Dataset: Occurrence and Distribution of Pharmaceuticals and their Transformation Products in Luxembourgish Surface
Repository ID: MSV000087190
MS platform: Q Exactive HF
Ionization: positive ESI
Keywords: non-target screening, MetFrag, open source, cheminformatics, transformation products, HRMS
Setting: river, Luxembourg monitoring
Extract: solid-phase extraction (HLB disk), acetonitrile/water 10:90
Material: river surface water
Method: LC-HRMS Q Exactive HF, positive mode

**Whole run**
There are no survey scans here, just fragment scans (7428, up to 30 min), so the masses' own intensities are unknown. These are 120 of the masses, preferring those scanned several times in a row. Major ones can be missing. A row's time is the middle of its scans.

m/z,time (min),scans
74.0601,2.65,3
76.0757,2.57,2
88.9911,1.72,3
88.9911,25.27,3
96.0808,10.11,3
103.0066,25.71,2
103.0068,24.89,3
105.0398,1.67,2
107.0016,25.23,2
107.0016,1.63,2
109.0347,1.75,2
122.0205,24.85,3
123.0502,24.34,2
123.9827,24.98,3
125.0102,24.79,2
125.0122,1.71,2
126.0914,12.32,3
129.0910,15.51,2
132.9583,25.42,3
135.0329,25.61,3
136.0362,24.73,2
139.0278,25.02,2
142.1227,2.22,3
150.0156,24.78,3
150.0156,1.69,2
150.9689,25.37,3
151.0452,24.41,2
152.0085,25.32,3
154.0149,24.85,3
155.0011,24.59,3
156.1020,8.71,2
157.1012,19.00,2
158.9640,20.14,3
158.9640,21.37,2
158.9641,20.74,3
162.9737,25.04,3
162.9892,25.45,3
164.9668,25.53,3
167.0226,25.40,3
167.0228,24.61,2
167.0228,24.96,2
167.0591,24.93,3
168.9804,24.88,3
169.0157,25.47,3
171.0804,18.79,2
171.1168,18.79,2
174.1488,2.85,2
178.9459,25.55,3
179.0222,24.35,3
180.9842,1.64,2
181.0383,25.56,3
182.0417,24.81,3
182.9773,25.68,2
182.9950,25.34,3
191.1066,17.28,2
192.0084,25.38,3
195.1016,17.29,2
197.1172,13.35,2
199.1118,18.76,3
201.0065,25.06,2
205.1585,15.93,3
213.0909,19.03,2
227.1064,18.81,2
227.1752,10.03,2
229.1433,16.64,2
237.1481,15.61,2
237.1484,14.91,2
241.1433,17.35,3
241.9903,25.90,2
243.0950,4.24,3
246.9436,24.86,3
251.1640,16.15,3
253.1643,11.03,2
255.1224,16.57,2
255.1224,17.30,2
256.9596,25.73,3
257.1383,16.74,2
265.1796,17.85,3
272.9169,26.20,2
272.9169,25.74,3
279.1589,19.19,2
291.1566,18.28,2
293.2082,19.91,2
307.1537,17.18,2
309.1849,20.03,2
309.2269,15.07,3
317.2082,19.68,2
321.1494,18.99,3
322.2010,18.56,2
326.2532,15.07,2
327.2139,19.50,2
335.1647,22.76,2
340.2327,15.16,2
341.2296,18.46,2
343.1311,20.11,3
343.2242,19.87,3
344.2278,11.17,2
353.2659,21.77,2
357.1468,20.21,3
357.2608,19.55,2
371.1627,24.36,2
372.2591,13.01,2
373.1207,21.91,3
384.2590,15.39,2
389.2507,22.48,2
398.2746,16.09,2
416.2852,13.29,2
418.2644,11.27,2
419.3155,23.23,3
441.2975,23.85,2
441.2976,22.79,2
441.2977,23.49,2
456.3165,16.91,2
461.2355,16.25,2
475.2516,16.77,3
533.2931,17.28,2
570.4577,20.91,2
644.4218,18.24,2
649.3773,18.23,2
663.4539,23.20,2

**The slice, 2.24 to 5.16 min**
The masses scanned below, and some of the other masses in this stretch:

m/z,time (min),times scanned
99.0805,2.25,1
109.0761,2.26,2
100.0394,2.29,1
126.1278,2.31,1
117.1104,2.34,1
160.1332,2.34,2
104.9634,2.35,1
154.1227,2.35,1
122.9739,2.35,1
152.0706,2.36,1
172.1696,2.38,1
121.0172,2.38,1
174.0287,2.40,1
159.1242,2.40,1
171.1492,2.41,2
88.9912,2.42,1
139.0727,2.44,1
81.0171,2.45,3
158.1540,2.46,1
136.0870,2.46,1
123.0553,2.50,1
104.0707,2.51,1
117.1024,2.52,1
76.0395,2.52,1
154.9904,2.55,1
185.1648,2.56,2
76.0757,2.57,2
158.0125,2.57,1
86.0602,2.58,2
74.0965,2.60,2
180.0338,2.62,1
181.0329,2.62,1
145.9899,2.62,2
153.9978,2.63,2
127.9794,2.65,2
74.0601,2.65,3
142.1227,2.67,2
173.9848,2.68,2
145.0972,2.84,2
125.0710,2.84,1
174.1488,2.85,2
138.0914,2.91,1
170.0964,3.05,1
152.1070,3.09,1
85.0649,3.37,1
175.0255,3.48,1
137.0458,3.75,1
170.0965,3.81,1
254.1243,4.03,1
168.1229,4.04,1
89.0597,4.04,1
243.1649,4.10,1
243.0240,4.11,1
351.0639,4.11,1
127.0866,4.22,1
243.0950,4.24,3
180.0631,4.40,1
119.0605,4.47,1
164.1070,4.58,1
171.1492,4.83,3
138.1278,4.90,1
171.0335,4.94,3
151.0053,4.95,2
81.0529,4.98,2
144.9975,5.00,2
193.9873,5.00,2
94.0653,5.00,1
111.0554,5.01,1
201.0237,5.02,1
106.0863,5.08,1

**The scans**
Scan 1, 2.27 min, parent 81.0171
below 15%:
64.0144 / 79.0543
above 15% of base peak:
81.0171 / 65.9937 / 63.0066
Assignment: Precursor loses H2O to 63.0066.

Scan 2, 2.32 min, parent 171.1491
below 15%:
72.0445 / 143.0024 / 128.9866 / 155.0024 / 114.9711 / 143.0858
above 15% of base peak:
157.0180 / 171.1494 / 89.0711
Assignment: Tentative composition C9H19N2O+.

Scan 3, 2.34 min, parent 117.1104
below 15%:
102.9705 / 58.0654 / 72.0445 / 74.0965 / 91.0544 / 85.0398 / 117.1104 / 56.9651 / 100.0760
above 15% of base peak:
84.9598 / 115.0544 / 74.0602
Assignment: Tentative composition C6H14NO+. What was isolated is the M+1 isotope of that ion.

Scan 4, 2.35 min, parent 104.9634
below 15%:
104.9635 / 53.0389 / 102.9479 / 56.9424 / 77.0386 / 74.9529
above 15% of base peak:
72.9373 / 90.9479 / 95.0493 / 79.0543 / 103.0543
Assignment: Probably not a sample metabolite as such: iron adduct ion, FeCH5O2+.

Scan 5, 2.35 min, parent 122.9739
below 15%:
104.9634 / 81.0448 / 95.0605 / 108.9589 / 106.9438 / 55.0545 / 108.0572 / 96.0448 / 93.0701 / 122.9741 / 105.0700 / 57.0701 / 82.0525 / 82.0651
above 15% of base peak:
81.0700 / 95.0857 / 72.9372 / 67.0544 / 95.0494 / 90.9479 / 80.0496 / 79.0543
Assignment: Precursor loses H2O to 104.9634, CH4O to 90.9479.

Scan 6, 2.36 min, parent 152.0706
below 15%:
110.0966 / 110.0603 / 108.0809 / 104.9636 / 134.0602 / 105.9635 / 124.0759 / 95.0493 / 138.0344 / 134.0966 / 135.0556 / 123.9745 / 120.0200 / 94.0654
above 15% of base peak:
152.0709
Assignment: Ion formula C8H10NO2+; adduct and structure open.
Fragment ions: 94.0654 = C6H8N+ (loss of C2H2O2) | 95.0493 = C6H7O+ (loss of C2H3NO) | 108.0809 = C7H10N+ (loss of CO2) | 110.0603 = C6H8NO+ (loss of C2H2O) | 120.0200 = C7H4O2+• | 124.0759 = C7H10NO+ (loss of CO) | 134.0602 = C8H8NO+ (loss of H2O) | 152.0709 = C8H10NO2+ precursor

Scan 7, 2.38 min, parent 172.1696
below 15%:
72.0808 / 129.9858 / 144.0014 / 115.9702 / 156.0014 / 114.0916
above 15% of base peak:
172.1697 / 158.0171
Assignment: Tentative composition C10H22NO+.

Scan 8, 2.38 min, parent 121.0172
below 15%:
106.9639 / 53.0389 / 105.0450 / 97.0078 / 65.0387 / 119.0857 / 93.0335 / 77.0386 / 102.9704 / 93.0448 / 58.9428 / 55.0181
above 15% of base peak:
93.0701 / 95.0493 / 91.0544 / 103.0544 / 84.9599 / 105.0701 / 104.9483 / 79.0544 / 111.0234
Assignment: No confident match or formula.

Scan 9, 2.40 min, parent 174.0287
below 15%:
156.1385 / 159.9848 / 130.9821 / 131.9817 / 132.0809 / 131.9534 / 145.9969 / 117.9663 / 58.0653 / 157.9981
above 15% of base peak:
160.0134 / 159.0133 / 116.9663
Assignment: Unassigned.

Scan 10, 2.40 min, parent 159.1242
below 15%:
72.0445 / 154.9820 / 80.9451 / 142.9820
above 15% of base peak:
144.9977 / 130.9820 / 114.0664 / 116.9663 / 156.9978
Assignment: Precursor loses C2H7N to 114.0664. Small ions: 114.0664 C4H8N3O+, 72.0445 C3H6NO+.

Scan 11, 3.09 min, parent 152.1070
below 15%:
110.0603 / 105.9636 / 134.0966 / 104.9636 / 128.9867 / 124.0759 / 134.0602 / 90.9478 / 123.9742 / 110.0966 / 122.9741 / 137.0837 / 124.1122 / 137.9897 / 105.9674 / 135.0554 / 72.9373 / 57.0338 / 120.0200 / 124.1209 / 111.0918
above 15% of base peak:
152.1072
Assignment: Likely formula C9H13NO ([M+H]+, ion C9H14NO+).

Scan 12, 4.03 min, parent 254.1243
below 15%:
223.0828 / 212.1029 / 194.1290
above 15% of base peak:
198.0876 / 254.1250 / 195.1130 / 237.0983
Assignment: Likely formula C10H15N5O3 ([M+H]+, ion C10H16N5O3+).
Fragment ions: 198.0876 = C8H12N3O3+ (loss of C2H4N2) | 212.1029 = C9H14N3O3+ (loss of CH2N2) | 223.0828 = C9H11N4O3+ (loss of CH5N) | 237.0983 = C10H13N4O3+ (loss of NH3) | 254.1250 = C10H16N5O3+ precursor

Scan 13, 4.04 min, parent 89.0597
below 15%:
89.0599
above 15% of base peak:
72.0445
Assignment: Tentative composition C4H9O2+. May be an in-source fragment. Some main peaks are unassigned, so the spectrum may be mixed.

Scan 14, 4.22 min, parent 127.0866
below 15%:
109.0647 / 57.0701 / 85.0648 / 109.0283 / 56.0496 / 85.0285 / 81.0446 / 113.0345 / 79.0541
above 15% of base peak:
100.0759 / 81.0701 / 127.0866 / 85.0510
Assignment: Likely formula C6H10N2O ([M+H]+, ion C6H11N2O+).
Ranked candidates for C6H10N2O [M+H]+: 4-Morpholineacetonitrile, N#CCN1CCOCC1 40% | none of these 60%
Fragment ions: 56.0496 = C3H6N+ (loss of C3H5NO) | 57.0701 = C4H9+ (loss of C2H2N2O) | 81.0446 = C4H5N2+ (loss of C2H6O) | 85.0648 = C5H9O+ (loss of CH2N2) | 100.0759 = C5H10NO+ (loss of HCN) | 127.0866 = C6H11N2O+ precursor

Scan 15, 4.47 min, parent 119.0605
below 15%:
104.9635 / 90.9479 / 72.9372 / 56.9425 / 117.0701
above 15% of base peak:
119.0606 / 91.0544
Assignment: Likely formula C7H6N2 ([M+H]+, ion C7H7N2+).

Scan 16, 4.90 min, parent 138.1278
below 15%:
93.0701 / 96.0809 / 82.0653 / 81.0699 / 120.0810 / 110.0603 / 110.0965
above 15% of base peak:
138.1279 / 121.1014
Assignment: Ion formula C9H16N+; adduct and structure open.
Fragment ions: 81.0699 = C6H9+ (loss of C3H7N) | 82.0653 = C5H8N+ (loss of C4H8) | 93.0701 = C7H9+ (loss of C2H7N) | 96.0809 = C6H10N+ (loss of C3H6) | 110.0965 = C7H12N+ (loss of C2H4) | 121.1014 = C9H13+ (loss of NH3) | 138.1279 = C9H16N+ precursor

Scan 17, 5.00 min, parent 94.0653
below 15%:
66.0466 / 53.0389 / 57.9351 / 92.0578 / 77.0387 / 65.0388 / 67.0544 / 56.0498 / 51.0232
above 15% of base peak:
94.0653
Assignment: [M+H]+ of C6H7N; probably Aniline, Nc1ccccc1 or a near isomer. Class: Benzene and substituted derivatives.
Ranked candidates for C6H7N [M+H]+: Aniline, Nc1ccccc1 43% | none of these 57%
Fragment ions: 51.0232 = C4H3+ (loss of C2H5N) | 53.0389 = C4H5+ (loss of C2H3N) | 56.0498 = C3H6N+ (loss of C3H2) | 65.0388 = C5H5+ (loss of CH3N) | 67.0544 = C5H7+ (loss of HCN) | 77.0387 = C6H5+ (loss of NH3) | 94.0653 = C6H8N+ precursor

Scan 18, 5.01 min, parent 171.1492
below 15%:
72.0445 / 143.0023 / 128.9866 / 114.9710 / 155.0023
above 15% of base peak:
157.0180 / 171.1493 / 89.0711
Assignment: Tentative composition C9H19N2O+. Some main peaks are unassigned, so the spectrum may be mixed.

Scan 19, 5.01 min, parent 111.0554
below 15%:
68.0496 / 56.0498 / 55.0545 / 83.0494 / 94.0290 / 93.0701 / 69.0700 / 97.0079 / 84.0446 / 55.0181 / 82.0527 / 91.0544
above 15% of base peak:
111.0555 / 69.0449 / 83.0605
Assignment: Likely formula C5H6N2O ([M+H]+, ion C5H7N2O+).
Ranked candidates: 1-Acetylimidazole, CC(=O)n1ccnc1 as [M+H]+ 25% | 2-(4,5-dihydro-1H-imidazol-5-yl)acetic acid, O=C(O)CC1CN=CN1 as [M+H-H2O]+ 3% | none of these 72%
Fragment ions: 55.0181 = C3H3O+ (loss of C2H4N2) | 55.0545 = C4H7+ (loss of CN2O) | 56.0498 = C3H6N+ (loss of C2HNO) | 68.0496 = C4H6N+ (loss of HNCO) | 69.0449 = C3H5N2+ (loss of C2H2O) | 83.0605 = C4H7N2+ (loss of CO) | 84.0446 = C4H6NO+ (loss of HCN) | 94.0290 = C5H4NO+ (loss of NH3) | 111.0555 = C5H7N2O+ precursor

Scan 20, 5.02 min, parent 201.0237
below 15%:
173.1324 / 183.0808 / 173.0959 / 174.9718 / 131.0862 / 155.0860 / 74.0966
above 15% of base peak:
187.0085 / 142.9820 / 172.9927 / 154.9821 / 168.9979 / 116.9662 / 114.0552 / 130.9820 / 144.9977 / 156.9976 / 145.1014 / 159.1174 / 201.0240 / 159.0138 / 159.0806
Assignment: Precursor loses C2H4 to 172.9927, CH4O to 168.9979, C2H2O to 159.0138, C2H6O to 154.9821.

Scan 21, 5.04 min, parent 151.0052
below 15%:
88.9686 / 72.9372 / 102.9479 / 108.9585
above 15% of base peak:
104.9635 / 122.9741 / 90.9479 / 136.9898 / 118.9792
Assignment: Likely inorganic or metal-containing ion.

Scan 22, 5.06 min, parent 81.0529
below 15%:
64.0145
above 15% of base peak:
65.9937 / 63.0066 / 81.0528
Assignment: Tentative composition C5H6N+. What was isolated is the M+1 isotope of that ion.

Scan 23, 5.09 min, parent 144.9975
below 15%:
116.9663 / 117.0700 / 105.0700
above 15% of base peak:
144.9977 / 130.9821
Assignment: Likely inorganic or metal-containing ion.

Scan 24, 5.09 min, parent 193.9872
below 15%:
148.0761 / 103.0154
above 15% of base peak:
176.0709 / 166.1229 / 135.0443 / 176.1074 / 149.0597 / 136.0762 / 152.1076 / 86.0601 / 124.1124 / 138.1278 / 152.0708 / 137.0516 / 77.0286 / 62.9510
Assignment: No annotation.

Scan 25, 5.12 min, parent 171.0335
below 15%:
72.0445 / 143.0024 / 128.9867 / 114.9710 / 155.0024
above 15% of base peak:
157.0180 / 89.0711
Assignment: Probably not a sample metabolite as such: calcium adduct ion, CaC7H10NNa+.

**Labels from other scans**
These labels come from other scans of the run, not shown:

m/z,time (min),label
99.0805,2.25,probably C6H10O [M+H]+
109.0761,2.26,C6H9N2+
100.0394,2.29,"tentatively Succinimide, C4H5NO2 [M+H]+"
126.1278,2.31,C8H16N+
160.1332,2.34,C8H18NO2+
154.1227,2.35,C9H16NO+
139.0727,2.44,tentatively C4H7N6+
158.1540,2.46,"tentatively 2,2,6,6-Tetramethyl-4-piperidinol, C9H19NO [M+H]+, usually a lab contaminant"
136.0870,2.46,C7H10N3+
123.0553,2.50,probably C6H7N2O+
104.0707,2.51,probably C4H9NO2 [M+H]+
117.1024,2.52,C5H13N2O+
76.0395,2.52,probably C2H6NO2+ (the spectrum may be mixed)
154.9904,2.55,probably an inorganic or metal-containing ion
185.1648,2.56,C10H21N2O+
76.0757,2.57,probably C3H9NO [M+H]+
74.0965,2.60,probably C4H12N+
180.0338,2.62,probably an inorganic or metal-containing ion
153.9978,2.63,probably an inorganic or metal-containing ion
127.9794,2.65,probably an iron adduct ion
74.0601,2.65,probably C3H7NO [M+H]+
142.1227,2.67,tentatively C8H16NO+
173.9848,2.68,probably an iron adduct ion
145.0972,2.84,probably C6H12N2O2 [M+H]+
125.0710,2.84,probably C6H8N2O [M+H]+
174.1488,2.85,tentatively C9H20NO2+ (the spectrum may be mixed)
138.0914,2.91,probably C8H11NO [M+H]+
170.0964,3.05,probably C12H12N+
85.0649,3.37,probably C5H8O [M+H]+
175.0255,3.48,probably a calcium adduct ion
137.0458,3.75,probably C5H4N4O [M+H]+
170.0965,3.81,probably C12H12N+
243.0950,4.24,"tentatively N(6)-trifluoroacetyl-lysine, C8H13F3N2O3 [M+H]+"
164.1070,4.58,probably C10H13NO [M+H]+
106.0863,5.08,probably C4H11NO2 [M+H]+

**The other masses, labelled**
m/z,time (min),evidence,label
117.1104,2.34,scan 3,perhaps an isotope peak of C6H14NO+
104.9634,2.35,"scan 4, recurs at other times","probably an iron adduct ion (perhaps background, or a peak's tail)"
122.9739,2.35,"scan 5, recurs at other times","unlabelled (perhaps background, or a peak's tail)"
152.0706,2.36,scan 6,C8H10NO2+
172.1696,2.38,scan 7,tentatively C10H22NO+
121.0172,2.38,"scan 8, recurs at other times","unlabelled (perhaps background, or a peak's tail)"
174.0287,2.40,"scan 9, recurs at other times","unlabelled (perhaps background, or a peak's tail)"
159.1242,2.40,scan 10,unlabelled
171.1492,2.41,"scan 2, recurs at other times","tentatively C9H19N2O+ (perhaps background, or a peak's tail)"
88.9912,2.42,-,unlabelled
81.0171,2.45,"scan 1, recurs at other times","unlabelled (perhaps background, or a peak's tail)"
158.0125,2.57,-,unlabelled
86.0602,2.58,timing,probably [M+H-H2O]+ of the molecule that gives 104.0707 (C4H9NO2)
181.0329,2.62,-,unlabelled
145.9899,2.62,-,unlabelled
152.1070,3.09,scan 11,probably C9H13NO [M+H]+
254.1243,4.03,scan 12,probably C10H15N5O3 [M+H]+
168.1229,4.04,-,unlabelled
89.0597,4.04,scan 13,tentatively C4H9O2+ (the spectrum may be mixed)
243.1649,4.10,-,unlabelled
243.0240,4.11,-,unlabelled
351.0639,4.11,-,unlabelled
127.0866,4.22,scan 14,probably C6H10N2O [M+H]+
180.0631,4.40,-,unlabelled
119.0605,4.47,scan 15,probably C7H6N2 [M+H]+
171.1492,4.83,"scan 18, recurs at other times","tentatively C9H19N2O+ (the spectrum may be mixed) (perhaps background, or a peak's tail)"
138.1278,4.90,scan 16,C9H16N+
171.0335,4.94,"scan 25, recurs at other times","probably a calcium adduct ion (perhaps background, or a peak's tail)"
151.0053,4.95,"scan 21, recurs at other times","probably an inorganic or metal-containing ion (perhaps background, or a peak's tail)"
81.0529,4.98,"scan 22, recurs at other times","perhaps an isotope peak of C5H6N+ (perhaps background, or a peak's tail)"
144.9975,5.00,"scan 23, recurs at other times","probably an inorganic or metal-containing ion (perhaps background, or a peak's tail)"
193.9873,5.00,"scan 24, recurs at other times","unlabelled (perhaps background, or a peak's tail)"
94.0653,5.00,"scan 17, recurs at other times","likely Aniline or an isomer, C6H7N [M+H]+ (perhaps background, or a peak's tail)"
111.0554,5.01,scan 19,probably C5H6N2O [M+H]+
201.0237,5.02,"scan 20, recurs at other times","unlabelled (perhaps background, or a peak's tail)"

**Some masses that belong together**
- At 2.51 min, 2 masses probably come from one molecule, C4H9NO2: 104.0707 [M+H]+ and 86.0602 [M+H-H2O]+.